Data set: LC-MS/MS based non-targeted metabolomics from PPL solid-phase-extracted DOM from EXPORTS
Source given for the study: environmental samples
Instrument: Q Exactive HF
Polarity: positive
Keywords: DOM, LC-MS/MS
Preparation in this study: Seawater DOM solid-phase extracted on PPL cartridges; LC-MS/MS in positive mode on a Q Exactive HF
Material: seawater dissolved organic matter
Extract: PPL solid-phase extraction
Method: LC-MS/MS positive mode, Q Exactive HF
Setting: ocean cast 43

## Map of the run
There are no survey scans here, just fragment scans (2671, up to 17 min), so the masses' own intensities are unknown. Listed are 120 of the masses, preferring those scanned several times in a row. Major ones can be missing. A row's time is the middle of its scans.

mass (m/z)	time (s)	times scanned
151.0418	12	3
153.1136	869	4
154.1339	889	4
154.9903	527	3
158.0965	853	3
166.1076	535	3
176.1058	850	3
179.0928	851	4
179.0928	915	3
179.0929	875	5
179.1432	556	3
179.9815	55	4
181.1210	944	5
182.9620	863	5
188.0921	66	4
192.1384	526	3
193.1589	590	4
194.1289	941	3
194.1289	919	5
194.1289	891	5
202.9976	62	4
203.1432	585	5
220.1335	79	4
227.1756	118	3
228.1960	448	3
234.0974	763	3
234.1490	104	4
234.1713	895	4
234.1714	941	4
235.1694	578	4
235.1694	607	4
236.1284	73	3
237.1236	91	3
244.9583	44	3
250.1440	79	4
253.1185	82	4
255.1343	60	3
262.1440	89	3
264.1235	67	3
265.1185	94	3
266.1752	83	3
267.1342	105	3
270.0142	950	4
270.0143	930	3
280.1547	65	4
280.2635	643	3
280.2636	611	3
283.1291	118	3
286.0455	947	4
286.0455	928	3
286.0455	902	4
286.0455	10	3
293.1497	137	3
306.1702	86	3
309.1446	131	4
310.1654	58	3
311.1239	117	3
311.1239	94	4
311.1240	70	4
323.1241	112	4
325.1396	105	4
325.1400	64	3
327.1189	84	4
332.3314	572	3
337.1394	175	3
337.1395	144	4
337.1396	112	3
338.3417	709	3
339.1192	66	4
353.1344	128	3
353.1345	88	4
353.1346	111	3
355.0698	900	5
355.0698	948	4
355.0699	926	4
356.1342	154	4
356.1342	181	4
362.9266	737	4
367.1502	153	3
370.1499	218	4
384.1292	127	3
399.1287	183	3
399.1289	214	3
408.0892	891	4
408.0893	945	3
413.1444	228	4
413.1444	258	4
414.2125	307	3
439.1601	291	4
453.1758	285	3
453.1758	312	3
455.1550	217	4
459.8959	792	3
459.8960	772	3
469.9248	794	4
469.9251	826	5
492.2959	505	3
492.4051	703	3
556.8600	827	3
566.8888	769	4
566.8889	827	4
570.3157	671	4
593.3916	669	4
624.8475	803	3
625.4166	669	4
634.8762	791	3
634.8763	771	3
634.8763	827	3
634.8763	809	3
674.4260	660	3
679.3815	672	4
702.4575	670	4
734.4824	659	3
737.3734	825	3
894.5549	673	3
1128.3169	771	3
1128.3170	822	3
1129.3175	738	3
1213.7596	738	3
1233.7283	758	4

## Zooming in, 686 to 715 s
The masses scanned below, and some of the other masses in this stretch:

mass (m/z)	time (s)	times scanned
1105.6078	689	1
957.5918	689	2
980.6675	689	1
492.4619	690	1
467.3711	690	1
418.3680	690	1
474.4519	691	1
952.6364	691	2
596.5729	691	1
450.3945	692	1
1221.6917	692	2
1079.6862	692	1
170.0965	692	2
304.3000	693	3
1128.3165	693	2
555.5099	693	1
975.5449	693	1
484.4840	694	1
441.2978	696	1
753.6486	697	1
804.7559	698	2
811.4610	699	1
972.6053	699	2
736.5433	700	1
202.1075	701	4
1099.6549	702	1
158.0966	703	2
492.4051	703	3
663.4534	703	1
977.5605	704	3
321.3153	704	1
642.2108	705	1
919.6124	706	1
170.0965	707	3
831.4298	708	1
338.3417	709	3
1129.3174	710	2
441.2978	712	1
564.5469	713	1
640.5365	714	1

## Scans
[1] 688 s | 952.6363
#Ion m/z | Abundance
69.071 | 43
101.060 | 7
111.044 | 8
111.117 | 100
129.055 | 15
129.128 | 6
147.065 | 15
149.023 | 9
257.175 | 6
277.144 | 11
Fragments with one fitting formula: 149.023 C8H5O3+, 129.128 C8H17O+, 129.055 C6H9O3+, 111.117 C8H15+, 111.044 C6H7O2+, 101.060 C5H9O2+, 69.071 C5H9+. No formula scored well. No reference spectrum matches.

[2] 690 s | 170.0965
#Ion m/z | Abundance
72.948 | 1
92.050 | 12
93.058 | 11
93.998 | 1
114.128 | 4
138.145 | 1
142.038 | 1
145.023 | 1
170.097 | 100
The ion is C12H12N+. (p = 1.00). Class: Benzene and substituted derivatives.
Peaks: 170.097 precursor; 93.058 C6H7N+•; 92.050 C6H6N+ (C6H6 lost)

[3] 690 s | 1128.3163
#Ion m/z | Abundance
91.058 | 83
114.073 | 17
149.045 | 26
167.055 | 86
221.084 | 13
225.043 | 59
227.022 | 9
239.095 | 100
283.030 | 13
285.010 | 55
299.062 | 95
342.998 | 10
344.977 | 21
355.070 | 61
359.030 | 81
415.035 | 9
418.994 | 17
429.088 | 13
Reads as siloxane background ion. (p = 0.95)

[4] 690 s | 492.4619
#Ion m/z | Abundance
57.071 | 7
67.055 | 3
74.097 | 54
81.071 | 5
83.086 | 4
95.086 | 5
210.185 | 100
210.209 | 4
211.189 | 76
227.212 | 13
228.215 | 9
Fragments with one fitting formula: 74.097 C4H12N+, 57.071 C4H9+. No formula scored well. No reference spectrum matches.

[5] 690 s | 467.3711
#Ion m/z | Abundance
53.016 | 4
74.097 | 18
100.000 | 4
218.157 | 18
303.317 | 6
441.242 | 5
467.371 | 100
Tentative composition C26H52NaO5+. Another ion of the same compound would help confirm this.

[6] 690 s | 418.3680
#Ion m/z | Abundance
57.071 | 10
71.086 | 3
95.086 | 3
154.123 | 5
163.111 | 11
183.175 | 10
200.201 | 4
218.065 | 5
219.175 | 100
Tentative composition C27H48NO2+. (p = 0.86).
Peaks: 219.175 C15H23O+; 200.201 C12H26NO+; 183.175 C12H23O+; 163.111 C11H15O+; 154.123 C9H16NO+; 57.071 C4H9+

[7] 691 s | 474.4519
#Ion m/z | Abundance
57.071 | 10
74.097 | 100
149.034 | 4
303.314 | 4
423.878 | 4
Tentative composition C28H60NO4+. A better scan would help confirm this. (p = 0.70).
Peaks: 57.071 C4H9+

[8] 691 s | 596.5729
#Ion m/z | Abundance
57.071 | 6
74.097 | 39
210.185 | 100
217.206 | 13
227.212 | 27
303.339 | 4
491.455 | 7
Fragments with one fitting formula: 74.097 C4H12N+. Formula candidates: C36H74N3O3+, score 0.15. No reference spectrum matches.

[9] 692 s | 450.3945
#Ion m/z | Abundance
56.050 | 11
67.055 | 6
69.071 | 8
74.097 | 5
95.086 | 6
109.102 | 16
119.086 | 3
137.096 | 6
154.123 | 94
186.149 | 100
The ion is C28H52NO3+. (p = 1.00). Class: Fatty Acyls.
Peaks: 186.149 C10H20NO2+; 154.123 C9H16NO+; 137.096 C9H13O+; 109.102 C8H13+; 95.086 C7H11+; 74.097 C4H12N+; 69.071 C5H9+; 67.055 C5H7+; 56.050 C3H6N+

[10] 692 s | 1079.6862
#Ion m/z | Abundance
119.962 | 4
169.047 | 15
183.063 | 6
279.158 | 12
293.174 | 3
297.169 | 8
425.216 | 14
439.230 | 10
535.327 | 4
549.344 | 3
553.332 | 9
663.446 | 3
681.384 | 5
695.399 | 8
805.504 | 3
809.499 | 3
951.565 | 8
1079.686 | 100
No formula scored well. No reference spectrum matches.

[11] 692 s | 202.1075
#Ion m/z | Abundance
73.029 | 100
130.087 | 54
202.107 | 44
The ion is C9H16NO4+. (p = 0.99). Class: Carboxylic acids and derivatives.
Peaks: 202.107 precursor; 130.087 C6H12NO2+ (C3H4O2 lost); 73.029 C3H5O2+

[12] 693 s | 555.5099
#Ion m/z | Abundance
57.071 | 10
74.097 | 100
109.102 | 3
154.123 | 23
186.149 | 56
C33H67N2O4+ fits the precursor's mass; [M+H]+ of C33H66N2O4. Structure not assigned.
Peaks: 186.149 C10H20NO2+; 154.123 C9H16NO+; 74.097 C4H12N+; 57.071 C4H9+

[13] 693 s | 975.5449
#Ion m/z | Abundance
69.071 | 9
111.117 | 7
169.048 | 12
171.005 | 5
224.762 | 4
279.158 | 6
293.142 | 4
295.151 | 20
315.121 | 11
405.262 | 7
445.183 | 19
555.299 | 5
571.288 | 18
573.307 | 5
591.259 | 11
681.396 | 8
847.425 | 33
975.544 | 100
Fragments with one fitting formula: 111.117 C8H15+, 69.071 C5H9+. No formula scored well. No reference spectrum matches.

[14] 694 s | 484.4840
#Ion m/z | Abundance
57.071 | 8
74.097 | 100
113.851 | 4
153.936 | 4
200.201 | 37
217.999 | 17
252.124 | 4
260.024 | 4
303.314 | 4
Fragments with one fitting formula: 74.097 C4H12N+. Formula candidates: C29H62N3O2+, score 0.15. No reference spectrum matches.

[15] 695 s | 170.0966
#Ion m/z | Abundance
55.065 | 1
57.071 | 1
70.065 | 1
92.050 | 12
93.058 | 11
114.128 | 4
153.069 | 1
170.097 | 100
The ion is C12H12N+. (p = 1.00). Class: Benzene and substituted derivatives.
Peaks: 170.097 precursor; 93.058 C6H7N+•; 92.050 C6H6N+ (C6H6 lost); 70.065 C4H8N+

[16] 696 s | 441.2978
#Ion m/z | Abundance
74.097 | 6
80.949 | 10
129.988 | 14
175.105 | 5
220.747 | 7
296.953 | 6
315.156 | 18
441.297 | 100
Tentative composition C26H42NaO4+.

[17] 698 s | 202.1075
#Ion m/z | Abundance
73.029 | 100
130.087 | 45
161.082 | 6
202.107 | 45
The ion is C9H16NO4+. (p = 0.99). Class: Carboxylic acids and derivatives.
Peaks: 202.107 precursor; 161.082 C7H13O4+ (C2H3N lost); 130.087 C6H12NO2+ (C3H4O2 lost); 73.029 C3H5O2+

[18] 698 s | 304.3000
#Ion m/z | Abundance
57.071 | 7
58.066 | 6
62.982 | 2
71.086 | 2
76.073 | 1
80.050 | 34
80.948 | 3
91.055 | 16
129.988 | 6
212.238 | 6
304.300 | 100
[M]+ of C21H38N; probably Benzododecinium, CCCCCCCCCCCC[N+](C)(C)Cc1ccccc1 or a near isomer. (p = 0.71).
Peaks: 304.300 precursor; 212.238 C14H30N+ (C7H8 lost); 91.055 C7H7+; 80.050 C5H6N+; 71.086 C5H11+; 58.066 C3H8N+; 57.071 C4H9+

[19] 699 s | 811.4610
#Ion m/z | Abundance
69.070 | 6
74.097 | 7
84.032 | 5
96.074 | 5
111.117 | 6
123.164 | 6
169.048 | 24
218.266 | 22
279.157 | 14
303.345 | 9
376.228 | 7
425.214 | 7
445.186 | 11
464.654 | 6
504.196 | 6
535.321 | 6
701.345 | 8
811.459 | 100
Tentative composition C44H68NaO12+.

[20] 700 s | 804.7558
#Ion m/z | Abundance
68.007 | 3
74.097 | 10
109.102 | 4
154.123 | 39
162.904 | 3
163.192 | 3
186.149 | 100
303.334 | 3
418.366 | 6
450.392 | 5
Fragments with one fitting formula: 154.123 C9H16NO+, 74.097 C4H12N+. No formula scored well. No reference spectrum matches.

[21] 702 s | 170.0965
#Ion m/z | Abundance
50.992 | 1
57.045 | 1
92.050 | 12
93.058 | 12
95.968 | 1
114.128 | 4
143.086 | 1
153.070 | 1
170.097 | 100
The ion is C12H12N+. (p = 1.00). Class: Benzene and substituted derivatives.
Peaks: 170.097 precursor; 153.070 C12H9+ (NH3 lost); 143.086 C11H11+ (HCN lost); 93.058 C6H7N+•; 92.050 C6H6N+ (C6H6 lost)

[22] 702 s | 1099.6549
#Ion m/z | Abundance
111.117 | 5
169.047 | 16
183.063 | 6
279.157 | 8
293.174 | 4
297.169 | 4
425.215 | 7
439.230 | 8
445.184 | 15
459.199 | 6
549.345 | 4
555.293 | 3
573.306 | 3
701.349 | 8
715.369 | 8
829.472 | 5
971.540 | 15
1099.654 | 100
Fragments with one fitting formula: 111.117 C8H15+. No formula scored well. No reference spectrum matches.

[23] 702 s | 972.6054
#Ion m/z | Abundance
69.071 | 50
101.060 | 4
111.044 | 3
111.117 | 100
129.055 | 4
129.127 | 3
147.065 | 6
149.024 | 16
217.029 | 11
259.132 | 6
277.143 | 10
Fragments with one fitting formula: 111.117 C8H15+, 69.071 C5H9+. No formula scored well. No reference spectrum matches.

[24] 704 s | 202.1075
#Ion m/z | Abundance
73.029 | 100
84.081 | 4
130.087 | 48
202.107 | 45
The ion is C9H16NO4+. (p = 0.99). Class: Carboxylic acids and derivatives.
Peaks: 202.107 precursor; 130.087 C6H12NO2+ (C3H4O2 lost); 84.081 C5H10N+; 73.029 C3H5O2+

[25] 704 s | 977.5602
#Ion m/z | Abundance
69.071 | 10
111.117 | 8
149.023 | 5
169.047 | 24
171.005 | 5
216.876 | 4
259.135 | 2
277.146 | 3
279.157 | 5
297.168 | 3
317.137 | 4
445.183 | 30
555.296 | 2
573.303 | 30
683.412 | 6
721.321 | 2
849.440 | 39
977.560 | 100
Fragments with one fitting formula: 149.023 C8H5O3+, 111.117 C8H15+, 69.071 C5H9+. No formula scored well. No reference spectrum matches.

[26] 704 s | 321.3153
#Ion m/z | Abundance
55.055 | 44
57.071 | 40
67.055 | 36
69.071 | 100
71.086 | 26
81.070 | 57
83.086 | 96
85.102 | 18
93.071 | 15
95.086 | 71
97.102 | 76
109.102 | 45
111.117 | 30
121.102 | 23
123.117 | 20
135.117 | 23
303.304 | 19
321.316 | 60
The ion is C22H41O+. (p = 1.00). Class: Fatty Acyls.
Peaks: 321.316 precursor; 135.117 C10H15+; 123.117 C9H15+; 121.102 C9H13+; 111.117 C8H15+; 109.102 C8H13+; 97.102 C7H13+; 95.086 C7H11+; 93.071 C7H9+; 85.102 C6H13+; 83.086 C6H11+; 81.070 C6H9+; 71.086 C5H11+; 69.071 C5H9+; 67.055 C5H7+; 57.071 C4H9+; 55.055 C4H7+

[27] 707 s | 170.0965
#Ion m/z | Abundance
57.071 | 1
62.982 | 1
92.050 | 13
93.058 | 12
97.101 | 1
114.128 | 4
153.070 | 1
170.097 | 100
The ion is C12H12N+. (p = 1.00). Class: Benzene and substituted derivatives.
Peaks: 170.097 precursor; 153.070 C12H9+ (NH3 lost); 93.058 C6H7N+•; 92.050 C6H6N+ (C6H6 lost)

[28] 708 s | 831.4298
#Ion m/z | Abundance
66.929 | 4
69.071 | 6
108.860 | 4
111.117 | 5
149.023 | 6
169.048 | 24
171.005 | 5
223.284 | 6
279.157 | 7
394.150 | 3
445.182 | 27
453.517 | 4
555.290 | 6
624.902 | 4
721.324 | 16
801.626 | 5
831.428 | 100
Tentative composition C46H64NaO12+. (p = 0.63).
Peaks: 831.428 precursor; 445.182 C31H25O3+; 169.048 C6H10NaO4+; 149.023 C8H5O3+; 111.117 C8H15+; 69.071 C5H9+

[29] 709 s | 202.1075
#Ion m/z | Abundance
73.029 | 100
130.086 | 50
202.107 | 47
The ion is C9H16NO4+. (p = 0.99). Class: Carboxylic acids and derivatives.
Peaks: 202.107 precursor; 130.086 C6H12NO2+ (C3H4O2 lost); 73.029 C3H5O2+

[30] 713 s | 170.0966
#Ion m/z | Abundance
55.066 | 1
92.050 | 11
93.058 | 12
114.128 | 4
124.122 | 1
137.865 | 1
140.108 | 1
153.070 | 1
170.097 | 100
The ion is C12H12N+. (p = 1.00). Class: Benzene and substituted derivatives.
Peaks: 170.097 precursor; 153.070 C12H9+ (NH3 lost); 93.058 C6H7N+•; 92.050 C6H6N+ (C6H6 lost)

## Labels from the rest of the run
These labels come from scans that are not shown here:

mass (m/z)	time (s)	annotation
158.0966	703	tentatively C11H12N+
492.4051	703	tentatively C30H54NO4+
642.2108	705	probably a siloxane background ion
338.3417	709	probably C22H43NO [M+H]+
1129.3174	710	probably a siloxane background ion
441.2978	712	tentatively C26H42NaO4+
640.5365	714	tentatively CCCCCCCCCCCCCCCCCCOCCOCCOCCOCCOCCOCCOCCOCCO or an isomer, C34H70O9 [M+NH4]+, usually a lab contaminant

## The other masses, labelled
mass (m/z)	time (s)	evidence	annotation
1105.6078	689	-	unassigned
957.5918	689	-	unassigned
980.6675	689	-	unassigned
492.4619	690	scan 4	unassigned
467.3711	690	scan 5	tentatively C26H52NaO5+
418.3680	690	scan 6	tentatively C27H48NO2+
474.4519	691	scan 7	tentatively C28H60NO4+
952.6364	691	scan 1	unassigned
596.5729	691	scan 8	unassigned
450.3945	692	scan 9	C28H52NO3+
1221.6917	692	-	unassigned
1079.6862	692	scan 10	unassigned
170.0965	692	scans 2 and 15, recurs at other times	C12H12N+ (perhaps background, or a peak's tail)
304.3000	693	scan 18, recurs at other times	likely Benzododecinium or an isomer, C21H38N [M]+, usually a lab contaminant (perhaps background, or a peak's tail)
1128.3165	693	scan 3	probably a siloxane background ion
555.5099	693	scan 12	probably C33H66N2O4 [M+H]+
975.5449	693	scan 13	unassigned
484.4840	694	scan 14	unassigned
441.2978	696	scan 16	tentatively C26H42NaO4+
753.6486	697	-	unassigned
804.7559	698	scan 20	unassigned
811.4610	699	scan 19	tentatively C44H68NaO12+
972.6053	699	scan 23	unassigned
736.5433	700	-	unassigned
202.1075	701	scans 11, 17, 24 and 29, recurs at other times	C9H16NO4+ (perhaps background, or a peak's tail)
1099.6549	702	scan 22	unassigned
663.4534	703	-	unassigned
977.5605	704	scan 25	unassigned
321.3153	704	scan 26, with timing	probably [M+H-NH3]+ of the molecule that gives 338.3417 (C22H43NO)
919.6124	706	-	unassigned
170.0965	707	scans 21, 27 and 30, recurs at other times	C12H12N+ (perhaps background, or a peak's tail)
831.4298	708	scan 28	tentatively C46H64NaO12+
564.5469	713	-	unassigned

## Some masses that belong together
- At 709 s, 2 masses probably come from one molecule, C22H43NO: 338.3417 [M+H]+ and 321.3153 [M+H-NH3]+.